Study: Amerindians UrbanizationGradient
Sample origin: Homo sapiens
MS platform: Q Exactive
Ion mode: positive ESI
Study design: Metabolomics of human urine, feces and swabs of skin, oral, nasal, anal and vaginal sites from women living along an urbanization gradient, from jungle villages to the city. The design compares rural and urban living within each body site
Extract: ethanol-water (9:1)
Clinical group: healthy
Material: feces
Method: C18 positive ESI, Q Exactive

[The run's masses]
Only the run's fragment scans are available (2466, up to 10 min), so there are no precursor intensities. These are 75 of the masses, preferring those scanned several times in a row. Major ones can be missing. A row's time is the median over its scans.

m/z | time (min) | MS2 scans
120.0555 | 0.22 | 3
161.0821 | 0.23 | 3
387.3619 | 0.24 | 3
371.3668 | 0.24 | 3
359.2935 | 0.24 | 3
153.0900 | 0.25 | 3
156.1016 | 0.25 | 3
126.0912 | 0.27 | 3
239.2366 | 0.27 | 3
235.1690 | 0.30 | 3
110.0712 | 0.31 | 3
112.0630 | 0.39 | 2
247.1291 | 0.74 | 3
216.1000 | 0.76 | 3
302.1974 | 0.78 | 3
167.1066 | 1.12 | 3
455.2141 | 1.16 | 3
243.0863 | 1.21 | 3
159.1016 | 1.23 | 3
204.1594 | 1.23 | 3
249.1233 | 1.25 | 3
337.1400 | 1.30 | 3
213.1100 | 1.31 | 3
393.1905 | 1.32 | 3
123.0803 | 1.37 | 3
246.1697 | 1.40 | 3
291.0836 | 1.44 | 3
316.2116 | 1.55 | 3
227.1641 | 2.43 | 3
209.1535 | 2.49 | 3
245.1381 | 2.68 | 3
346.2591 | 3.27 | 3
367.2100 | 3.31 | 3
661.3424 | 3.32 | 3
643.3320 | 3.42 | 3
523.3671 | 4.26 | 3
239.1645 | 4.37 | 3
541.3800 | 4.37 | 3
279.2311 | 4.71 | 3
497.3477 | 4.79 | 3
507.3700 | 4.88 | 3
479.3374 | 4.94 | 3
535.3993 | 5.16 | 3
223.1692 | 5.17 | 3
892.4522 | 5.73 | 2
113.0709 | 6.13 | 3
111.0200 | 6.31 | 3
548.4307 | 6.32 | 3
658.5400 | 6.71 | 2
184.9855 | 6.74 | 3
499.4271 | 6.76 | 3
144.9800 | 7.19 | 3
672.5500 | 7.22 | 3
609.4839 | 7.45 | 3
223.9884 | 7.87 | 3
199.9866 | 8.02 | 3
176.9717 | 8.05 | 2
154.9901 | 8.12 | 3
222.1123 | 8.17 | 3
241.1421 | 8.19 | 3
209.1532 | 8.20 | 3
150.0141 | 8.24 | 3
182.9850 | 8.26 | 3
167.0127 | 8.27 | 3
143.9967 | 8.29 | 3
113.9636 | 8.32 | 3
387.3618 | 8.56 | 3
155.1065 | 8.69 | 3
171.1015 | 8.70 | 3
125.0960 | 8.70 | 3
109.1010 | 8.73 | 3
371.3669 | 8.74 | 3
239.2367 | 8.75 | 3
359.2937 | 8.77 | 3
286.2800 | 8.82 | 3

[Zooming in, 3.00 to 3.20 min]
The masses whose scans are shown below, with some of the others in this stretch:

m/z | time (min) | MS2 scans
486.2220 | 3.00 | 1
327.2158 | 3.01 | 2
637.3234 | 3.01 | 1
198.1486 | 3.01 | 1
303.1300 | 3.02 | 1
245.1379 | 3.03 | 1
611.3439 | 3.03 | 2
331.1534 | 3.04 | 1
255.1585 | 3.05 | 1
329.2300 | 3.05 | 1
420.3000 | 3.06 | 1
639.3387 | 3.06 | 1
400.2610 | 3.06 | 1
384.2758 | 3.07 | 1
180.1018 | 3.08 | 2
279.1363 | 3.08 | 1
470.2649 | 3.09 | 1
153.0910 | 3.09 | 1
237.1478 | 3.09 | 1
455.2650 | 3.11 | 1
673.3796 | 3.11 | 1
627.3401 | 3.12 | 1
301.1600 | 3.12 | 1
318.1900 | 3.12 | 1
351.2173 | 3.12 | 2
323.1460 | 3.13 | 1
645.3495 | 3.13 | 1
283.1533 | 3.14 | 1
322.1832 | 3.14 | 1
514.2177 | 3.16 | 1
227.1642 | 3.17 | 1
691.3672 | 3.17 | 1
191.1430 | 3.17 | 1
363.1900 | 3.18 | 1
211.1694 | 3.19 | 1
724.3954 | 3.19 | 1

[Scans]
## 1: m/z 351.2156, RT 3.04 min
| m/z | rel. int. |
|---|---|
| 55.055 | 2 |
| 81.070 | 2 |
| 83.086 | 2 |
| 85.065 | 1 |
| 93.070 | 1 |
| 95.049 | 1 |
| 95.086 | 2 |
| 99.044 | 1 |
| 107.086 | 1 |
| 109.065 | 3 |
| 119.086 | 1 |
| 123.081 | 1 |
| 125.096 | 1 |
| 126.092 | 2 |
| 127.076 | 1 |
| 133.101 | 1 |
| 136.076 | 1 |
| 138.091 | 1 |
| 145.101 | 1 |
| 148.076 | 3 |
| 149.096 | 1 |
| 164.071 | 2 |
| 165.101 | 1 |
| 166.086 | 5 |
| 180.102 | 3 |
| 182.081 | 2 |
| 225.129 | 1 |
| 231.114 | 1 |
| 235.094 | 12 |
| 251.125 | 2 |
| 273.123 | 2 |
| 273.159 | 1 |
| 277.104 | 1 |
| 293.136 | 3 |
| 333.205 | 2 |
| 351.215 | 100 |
Likely formula C18H32O5 ([M+Na]+, ion C18H32NaO5+).
Assigned peaks: 55.055 C4H7+; 81.070 C6H9+; 83.086 C6H11+; 85.065 C5H9O+; 93.070 C7H9+; 95.049 C6H7O+; 95.086 C7H11+; 99.044 C5H7O2+; 107.086 C8H11+; 109.065 C7H9O+; 119.086 C9H11+; 123.081 C8H11O+; 125.096 C8H13O+; 127.076 C7H11O2+; 145.101 C11H13+; 149.096 C10H13O+; 235.094 C11H16NaO4+ loss of C7H16O; 251.125 C12H20NaO4+ loss of C6H12O; 293.136 C14H22NaO5+ loss of C4H10; 333.205 C18H30NaO4+ loss of H2O; 351.215 C18H32NaO5+ precursor

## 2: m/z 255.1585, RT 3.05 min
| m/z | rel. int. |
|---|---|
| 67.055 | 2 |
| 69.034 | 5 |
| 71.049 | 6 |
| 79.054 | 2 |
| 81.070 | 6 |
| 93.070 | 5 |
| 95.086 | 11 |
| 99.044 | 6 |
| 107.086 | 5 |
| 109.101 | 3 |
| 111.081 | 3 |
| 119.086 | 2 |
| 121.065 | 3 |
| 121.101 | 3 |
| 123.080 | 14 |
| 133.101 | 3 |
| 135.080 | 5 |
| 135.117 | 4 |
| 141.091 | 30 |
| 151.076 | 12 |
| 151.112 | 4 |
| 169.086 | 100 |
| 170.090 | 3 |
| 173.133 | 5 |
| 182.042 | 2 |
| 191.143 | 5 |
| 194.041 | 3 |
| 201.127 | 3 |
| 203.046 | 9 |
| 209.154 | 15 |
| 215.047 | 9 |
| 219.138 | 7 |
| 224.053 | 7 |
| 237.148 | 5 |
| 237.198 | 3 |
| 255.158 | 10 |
Likely formula C14H22O4 ([M+H]+, ion C14H23O4+).
Assigned peaks: 69.034 C4H5O+ loss of C10H18O3; 71.049 C4H7O+ loss of C10H16O3; 81.070 C6H9+ loss of C8H14O4; 93.070 C7H9+ loss of C7H14O4; 95.086 C7H11+ loss of C7H12O4; 99.044 C5H7O2+ loss of C9H16O2; 107.086 C8H11+ loss of C6H12O4; 123.080 C8H11O+ loss of C6H12O3; 135.080 C9H11O+ loss of C5H12O3; 141.091 C8H13O2+ loss of C6H10O2; 151.076 C9H11O2+ loss of C5H12O2; 151.112 C10H15O+ loss of C4H8O3; 169.086 C9H13O3+ loss of C5H10O; 173.133 C13H17+; 191.143 C13H19O+ loss of CH2O2 + H2O; 209.154 C13H21O2+ loss of CH2O2; 219.138 C14H19O2+ loss of 2 H2O; 237.148 C14H21O3+ loss of H2O; 255.158 C14H23O4+ precursor

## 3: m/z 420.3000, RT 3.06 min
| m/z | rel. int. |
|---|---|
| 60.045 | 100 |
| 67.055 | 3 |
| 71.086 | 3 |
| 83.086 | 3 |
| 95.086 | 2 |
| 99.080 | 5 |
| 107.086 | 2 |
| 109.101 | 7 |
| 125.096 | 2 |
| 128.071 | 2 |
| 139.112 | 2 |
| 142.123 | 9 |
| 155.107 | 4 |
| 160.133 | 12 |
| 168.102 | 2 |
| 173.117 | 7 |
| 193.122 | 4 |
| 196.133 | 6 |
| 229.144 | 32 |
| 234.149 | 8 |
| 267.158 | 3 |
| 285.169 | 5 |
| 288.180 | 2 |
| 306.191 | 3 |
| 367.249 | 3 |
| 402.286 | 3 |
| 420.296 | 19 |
Low-mass fragments fit 109.101 C8H13+, 60.045 C2H6NO+.

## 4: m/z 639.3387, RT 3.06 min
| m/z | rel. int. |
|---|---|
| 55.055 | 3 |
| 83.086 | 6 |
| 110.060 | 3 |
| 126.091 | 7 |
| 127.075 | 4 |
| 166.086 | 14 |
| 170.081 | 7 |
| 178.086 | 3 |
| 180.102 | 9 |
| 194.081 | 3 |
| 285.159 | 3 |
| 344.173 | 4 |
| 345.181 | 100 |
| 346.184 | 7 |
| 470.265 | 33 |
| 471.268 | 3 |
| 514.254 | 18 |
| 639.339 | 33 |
Likely formula C34H46N4O8 ([M+H]+, ion C34H47N4O8+). Class: Tetrapyrroles and derivatives.
Assigned peaks: 83.086 C6H11+; 126.091 C7H12NO+; 166.086 C9H12NO2+; 170.081 C8H12NO3+; 180.102 C10H14NO2+; 345.181 C19H25N2O4+; 470.265 C26H36N3O5+ loss of C8H11NO3; 514.254 C27H36N3O7+ loss of C7H11NO; 639.339 C34H47N4O8+ precursor

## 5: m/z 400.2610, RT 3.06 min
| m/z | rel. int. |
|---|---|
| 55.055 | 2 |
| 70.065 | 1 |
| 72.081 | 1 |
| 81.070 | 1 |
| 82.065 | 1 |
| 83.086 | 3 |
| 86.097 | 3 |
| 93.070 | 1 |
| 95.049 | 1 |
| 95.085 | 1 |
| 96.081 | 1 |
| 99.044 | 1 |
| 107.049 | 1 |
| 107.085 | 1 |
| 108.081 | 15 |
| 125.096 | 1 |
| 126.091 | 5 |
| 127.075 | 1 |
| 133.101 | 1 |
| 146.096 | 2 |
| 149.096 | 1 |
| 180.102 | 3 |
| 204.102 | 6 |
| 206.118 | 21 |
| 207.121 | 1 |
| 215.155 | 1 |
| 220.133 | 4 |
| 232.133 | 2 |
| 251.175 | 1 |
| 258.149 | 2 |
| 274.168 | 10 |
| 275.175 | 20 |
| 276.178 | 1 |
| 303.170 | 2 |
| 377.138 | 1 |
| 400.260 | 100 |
Low-mass fragments fit 146.096 C10H12N+, 108.081 C7H10N+, 96.081 C6H10N+, 95.085 C7H11+, 86.097 C5H12N+, 83.086 C6H11+, 82.065 C5H8N+, 81.070 C6H9+, 72.081 C4H10N+, 70.065 C4H8N+, 55.055 C4H7+.

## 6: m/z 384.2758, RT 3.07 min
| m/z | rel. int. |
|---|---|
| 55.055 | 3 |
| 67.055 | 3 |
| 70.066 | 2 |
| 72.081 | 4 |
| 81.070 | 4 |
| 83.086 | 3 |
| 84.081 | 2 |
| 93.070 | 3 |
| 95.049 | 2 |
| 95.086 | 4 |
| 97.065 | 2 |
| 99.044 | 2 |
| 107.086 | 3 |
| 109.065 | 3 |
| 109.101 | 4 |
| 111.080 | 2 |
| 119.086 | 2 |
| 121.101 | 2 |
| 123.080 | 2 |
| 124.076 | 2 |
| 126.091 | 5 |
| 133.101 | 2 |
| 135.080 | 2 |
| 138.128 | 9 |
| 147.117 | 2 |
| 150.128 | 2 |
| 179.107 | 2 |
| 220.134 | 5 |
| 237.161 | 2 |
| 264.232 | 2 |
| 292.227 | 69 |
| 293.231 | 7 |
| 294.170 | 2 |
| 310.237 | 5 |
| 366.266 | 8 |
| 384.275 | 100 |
Formula candidates: C21H38NO5+, score 0.82. Top candidate: [M+H]+ of C21H37NO5. Under C21H38NO5+: fragment formulas: 366.266 C21H36NO4+, 310.237 C18H32NO3+, 292.227 C18H30NO2+, 138.128 C9H16N+, 126.091 C7H12NO+, 109.101 C8H13+, 107.086 C8H11+, 95.086 C7H11+, 93.070 C7H9+, 83.086 C6H11+, 81.070 C6H9+, 72.081 C4H10N+, 55.055 C4H7+. Mass differences fit H2O to 366.266.

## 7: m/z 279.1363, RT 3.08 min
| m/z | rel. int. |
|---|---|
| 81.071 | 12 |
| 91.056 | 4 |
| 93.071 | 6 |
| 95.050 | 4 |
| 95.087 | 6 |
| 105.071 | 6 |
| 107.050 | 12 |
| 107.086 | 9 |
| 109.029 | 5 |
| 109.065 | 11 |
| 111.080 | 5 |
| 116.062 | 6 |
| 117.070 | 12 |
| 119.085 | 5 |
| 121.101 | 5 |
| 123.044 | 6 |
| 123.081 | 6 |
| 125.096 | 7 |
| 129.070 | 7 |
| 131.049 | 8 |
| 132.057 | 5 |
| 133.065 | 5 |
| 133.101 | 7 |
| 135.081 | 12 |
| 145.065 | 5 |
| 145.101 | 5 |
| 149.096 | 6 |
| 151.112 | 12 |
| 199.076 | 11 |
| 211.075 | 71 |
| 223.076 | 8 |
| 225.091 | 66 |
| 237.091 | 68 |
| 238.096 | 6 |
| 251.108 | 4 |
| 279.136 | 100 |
Likely formula C19H18O2 ([M+H]+, ion C19H19O2+).
Assigned peaks: 107.086 C8H11+ loss of C11H8O2; 109.029 C6H5O2+ loss of C13H14; 109.065 C7H9O+ loss of C12H10O; 111.080 C7H11O+ loss of C12H8O; 117.070 C9H9+ loss of C10H10O2; 119.085 C9H11+ loss of C10H8O2; 123.044 C7H7O2+ loss of C12H12; 123.081 C8H11O+ loss of C11H8O; 125.096 C8H13O+ loss of C11H6O; 129.070 C10H9+ loss of C9H10O2; 131.049 C9H7O+ loss of C10H12O; 133.065 C9H9O+ loss of C10H10O; 135.081 C9H11O+ loss of C10H8O; 145.065 C10H9O+ loss of C9H10O; 145.101 C11H13+ loss of C8H6O2; 149.096 C10H13O+ loss of C9H6O; 199.076 C13H11O2+ loss of C6H8; 211.075 C14H11O2+ loss of C5H8; 223.076 C15H11O2+ loss of C4H8; 225.091 C15H13O2+ loss of C4H6; 237.091 C16H13O2+ loss of C3H6; 251.108 C17H15O2+ loss of C2H4; 279.136 C19H19O2+ precursor
Possible structures (probability): Oc1ccc2cc1Oc1ccc(cc1)CCC=CC=CC2 as [M+H]+, p=26%; Oc1ccc2cc1Oc1ccc(cc1)CCC=CC(O)CC2 as [M+H-H2O]+, p=4%; not listed, p=70%

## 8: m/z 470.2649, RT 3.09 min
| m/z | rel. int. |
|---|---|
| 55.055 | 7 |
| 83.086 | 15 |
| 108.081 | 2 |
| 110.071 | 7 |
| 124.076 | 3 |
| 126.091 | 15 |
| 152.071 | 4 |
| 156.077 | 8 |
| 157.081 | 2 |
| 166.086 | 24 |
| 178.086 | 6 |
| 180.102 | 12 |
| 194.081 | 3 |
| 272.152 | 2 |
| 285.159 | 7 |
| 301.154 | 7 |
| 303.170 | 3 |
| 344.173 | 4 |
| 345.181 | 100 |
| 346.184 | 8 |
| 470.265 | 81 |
Ion formula probably C26H36N3O5+. Possibly formed in the source.
Assigned peaks: 55.055 C4H7+; 83.086 C6H11+; 110.071 C5H8N3+; 126.091 C7H12NO+; 156.077 C6H10N3O2+; 166.086 C9H12NO2+; 178.086 C10H12NO2+; 180.102 C10H14NO2+; 285.159 C17H21N2O2+ loss of C9H15NO3; 301.154 C17H21N2O3+ loss of C9H15NO2; 345.181 C19H25N2O4+ loss of C7H11NO; 470.265 C26H36N3O5+ precursor

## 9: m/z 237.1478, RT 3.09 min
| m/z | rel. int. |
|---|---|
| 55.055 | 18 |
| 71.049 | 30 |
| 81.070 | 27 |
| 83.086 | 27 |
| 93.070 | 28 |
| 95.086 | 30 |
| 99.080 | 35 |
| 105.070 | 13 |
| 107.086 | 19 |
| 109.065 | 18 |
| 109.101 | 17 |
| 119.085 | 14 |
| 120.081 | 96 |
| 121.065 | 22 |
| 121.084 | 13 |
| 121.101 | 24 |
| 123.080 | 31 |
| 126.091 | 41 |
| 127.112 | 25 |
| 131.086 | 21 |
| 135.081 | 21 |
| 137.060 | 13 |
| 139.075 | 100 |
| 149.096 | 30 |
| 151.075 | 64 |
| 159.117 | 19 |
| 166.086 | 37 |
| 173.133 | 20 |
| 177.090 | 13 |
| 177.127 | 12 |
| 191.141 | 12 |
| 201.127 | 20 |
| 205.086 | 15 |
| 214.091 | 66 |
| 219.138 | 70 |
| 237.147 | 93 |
Comes out with scan 2, and the two masses fit one molecule, C14H22O4, as [M+H]+ there and [M+H-H2O]+ here. Going by this scan only: Mass differences fit H2O to 219.138, 2 H2O to 201.127, C2H4O2 to 177.127, CH2O2 + H2O to 173.133. Low-mass fragments fit 173.133 C13H17+, 159.117 C12H15+, 131.086 C10H11+, 119.085 C9H11+, 109.101 C8H13+, 107.086 C8H11+, 105.070 C8H9+, 95.086 C7H11+, 93.070 C7H9+, 83.086 C6H11+, 81.070 C6H9+, 71.049 C4H7O+, 55.055 C4H7+.

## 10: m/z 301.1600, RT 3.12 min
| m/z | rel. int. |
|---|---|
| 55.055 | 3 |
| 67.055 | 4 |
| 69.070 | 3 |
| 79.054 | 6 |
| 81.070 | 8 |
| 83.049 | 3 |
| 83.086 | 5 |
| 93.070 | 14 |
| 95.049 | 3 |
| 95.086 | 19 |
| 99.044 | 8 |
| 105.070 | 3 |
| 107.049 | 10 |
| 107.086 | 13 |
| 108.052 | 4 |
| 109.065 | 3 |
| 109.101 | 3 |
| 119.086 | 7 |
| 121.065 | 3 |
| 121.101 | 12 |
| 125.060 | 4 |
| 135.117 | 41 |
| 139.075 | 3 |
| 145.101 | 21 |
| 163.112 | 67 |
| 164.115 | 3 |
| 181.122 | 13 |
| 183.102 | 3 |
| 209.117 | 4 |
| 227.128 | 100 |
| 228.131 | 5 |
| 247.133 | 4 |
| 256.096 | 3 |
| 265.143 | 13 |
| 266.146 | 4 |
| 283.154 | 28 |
Low-mass fragments fit 119.086 C9H11+, 107.086 C8H11+, 95.086 C7H11+, 93.070 C7H9+, 81.070 C6H9+, 79.054 C6H7+.

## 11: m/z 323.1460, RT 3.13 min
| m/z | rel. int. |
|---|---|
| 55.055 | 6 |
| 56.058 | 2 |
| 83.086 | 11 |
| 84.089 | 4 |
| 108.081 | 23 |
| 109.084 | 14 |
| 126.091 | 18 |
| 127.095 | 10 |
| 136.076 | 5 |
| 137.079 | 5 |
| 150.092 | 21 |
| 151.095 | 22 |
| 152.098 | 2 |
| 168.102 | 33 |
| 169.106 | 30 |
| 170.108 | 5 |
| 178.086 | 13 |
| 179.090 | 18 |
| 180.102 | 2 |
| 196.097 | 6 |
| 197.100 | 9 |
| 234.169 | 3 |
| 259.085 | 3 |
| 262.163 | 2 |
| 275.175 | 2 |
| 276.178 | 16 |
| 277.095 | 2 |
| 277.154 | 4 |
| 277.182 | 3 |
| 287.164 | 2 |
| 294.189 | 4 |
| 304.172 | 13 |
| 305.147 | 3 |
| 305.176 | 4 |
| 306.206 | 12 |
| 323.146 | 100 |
Ion formula C15H24NaO6+; adduct and structure open. This ion alone may not settle the call. Much of the strong signal is not assigned to this ion.

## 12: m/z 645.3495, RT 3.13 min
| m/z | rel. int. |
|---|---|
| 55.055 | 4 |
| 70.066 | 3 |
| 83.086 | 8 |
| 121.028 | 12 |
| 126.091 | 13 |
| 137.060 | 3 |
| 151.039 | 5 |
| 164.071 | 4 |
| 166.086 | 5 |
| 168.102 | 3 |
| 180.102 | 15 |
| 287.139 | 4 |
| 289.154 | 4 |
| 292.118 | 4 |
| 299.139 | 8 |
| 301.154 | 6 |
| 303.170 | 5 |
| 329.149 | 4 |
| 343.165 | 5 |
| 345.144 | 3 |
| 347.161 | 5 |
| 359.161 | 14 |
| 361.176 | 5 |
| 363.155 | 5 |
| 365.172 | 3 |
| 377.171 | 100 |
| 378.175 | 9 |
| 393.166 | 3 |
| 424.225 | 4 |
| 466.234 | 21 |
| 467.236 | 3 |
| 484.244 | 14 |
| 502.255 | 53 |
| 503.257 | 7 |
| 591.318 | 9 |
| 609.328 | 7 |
Likely formula C33H48N4O9 ([M+H]+, ion C33H49N4O9+).
Assigned peaks: 55.055 C4H7+; 83.086 C6H11+; 121.028 C7H5O2+; 126.091 C7H12NO+; 151.039 C8H7O3+; 166.086 C9H12NO2+; 180.102 C10H14NO2+; 287.139 C16H19N2O3+; 289.154 C16H21N2O3+; 299.139 C17H19N2O3+; 301.154 C17H21N2O3+; 303.170 C17H23N2O3+; 329.149 C18H21N2O4+; 343.165 C19H23N2O4+; 347.161 C18H23N2O5+; 359.161 C19H23N2O5+; 361.176 C19H25N2O5+; 363.155 C18H23N2O6+; 377.171 C19H25N2O6+; 466.234 C26H32N3O5+ loss of C7H17NO4; 484.244 C26H34N3O6+ loss of C7H15NO3; 502.255 C26H36N3O7+ loss of C7H13NO2; 591.318 C33H43N4O6+ loss of 3 H2O; 609.328 C33H45N4O7+ loss of 2 H2O

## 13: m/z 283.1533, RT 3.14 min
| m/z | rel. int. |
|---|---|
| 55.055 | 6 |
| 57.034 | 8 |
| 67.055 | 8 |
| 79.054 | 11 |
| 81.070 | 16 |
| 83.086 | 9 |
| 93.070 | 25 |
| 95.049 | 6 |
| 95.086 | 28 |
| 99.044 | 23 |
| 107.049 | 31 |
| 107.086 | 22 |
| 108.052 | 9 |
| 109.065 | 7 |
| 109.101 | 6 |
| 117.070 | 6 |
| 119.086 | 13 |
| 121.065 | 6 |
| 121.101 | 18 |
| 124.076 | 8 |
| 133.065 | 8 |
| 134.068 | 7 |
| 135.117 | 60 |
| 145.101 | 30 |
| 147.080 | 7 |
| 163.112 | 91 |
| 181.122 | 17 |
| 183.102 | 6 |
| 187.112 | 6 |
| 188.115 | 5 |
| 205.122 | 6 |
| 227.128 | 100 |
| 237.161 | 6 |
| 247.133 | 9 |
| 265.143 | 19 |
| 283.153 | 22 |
Likely formula C15H22O5 ([M+H]+, ion C15H23O5+).
Assigned peaks: 55.055 C4H7+; 57.034 C3H5O+; 67.055 C5H7+; 79.054 C6H7+; 81.070 C6H9+; 83.086 C6H11+; 93.070 C7H9+ loss of C8H14O5; 95.049 C6H7O+ loss of C9H16O4; 95.086 C7H11+ loss of C8H12O5; 99.044 C5H7O2+ loss of C10H16O3; 107.049 C7H7O+ loss of C8H16O4; 107.086 C8H11+ loss of C7H12O5; 109.065 C7H9O+ loss of C8H14O4; 109.101 C8H13+ loss of C7H10O5; 117.070 C9H9+ loss of C6H14O5; 119.086 C9H11+ loss of C6H12O5; 121.065 C8H9O+ loss of C7H14O4; 133.065 C9H9O+ loss of C6H14O4; 145.101 C11H13+ loss of C4H10O5; 147.080 C10H11O+ loss of C5H12O4; 163.112 C11H15O+ loss of C4H8O4; 181.122 C11H17O2+ loss of C4H6O3; 183.102 C10H15O3+ loss of C5H8O2; 187.112 C13H15O+; 205.122 C13H17O2+ loss of C2H6O3; 227.128 C12H19O4+ loss of C3H4O; 247.133 C15H19O3+ loss of 2 H2O; 265.143 C15H21O4+ loss of H2O; 283.153 C15H23O5+ precursor

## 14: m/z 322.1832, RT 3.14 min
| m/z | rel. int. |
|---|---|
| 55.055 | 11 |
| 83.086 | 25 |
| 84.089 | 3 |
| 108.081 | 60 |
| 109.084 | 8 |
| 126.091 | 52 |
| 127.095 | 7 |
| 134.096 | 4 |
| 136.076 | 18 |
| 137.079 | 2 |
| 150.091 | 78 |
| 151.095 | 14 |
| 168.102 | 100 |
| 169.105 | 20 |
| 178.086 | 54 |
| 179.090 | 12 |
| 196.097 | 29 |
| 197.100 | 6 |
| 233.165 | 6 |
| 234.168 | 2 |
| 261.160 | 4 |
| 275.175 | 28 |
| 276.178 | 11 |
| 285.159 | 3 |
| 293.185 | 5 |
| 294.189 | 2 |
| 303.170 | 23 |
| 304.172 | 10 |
Likely formula C17H24N2O4 ([M+H]+, ion C17H25N2O4+). What was isolated is the M+1 isotope of that ion.

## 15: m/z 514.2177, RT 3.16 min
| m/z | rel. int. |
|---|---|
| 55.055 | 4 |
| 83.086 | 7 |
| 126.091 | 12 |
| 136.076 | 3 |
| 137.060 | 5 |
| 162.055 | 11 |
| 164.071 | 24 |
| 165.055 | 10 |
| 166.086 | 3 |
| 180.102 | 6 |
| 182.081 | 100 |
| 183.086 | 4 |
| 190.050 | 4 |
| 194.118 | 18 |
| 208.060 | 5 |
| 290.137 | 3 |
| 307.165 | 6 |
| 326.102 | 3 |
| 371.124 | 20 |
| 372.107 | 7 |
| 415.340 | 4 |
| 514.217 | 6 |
Ion formula probably C26H32N3O8+.
Assigned peaks: 55.055 C4H7+; 83.086 C6H11+; 126.091 C7H12NO+; 137.060 C8H9O2+; 162.055 C9H8NO2+; 164.071 C9H10NO2+; 165.055 C9H9O3+; 180.102 C10H14NO2+; 182.081 C9H12NO3+; 194.118 C11H16NO2+; 208.060 C10H10NO4+; 307.165 C16H23N2O4+; 371.124 C19H19N2O6+ loss of C7H13NO2; 372.107 C19H18NO7+ loss of C7H14N2O; 514.217 C26H32N3O8+ precursor

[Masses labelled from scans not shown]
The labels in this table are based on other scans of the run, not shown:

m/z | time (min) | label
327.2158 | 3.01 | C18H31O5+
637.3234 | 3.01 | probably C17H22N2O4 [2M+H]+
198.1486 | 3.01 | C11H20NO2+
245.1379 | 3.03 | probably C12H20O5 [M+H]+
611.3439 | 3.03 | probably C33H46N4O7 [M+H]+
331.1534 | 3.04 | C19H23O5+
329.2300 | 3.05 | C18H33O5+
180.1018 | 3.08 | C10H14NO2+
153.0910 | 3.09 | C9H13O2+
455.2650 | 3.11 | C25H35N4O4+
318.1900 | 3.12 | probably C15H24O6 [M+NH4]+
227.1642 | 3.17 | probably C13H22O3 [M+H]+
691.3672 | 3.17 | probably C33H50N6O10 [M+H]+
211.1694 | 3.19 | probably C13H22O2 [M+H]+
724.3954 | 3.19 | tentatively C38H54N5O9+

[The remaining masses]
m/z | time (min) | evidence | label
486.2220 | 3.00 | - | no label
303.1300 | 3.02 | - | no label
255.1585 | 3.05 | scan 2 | probably C14H22O4 [M+H]+
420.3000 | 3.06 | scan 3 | no label
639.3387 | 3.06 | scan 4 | probably C34H46N4O8 [M+H]+
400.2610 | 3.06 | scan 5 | no label
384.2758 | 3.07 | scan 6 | no label
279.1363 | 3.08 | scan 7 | probably C19H18O2 [M+H]+
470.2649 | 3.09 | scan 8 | tentatively C26H36N3O5+
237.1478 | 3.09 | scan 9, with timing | probably [M+H-H2O]+ of the molecule that gives 255.1585 (C14H22O4)
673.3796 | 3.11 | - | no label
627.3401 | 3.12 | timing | probably [M+H-H2O]+ of the molecule that gives 645.3495 (C33H48N4O9)
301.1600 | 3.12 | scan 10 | no label
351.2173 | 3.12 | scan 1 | probably C18H32O5 [M+Na]+
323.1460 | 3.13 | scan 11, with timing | probably [M+Na]+ of the molecule that gives 318.1900 (C15H24O6)
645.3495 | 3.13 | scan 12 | probably C33H48N4O9 [M+H]+
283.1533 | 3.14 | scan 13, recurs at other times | probably C15H22O5 [M+H]+ (perhaps background, or a peak's tail)
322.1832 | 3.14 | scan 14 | perhaps an isotope peak of C17H25N2O4+
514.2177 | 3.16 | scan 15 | tentatively C26H32N3O8+
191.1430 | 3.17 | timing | probably [M+H-2H2O]+ of the molecule that gives 227.1642 (C13H22O3)
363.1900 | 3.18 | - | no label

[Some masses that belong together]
- At 3.05 min, 2 masses probably come from one molecule, C14H22O4: 255.1585 [M+H]+ and 237.1478 [M+H-H2O]+.
- At 3.12 min, 2 masses probably come from one molecule, C15H24O6: 318.1900 [M+NH4]+ and 323.1460 [M+Na]+.
- At 3.13 min, 2 masses probably come from one molecule, C33H48N4O9: 645.3495 [M+H]+ and 627.3401 [M+H-H2O]+.
- At 3.17 min, 2 masses probably come from one molecule, C13H22O3: 227.1642 [M+H]+ and 191.1430 [M+H-2H2O]+.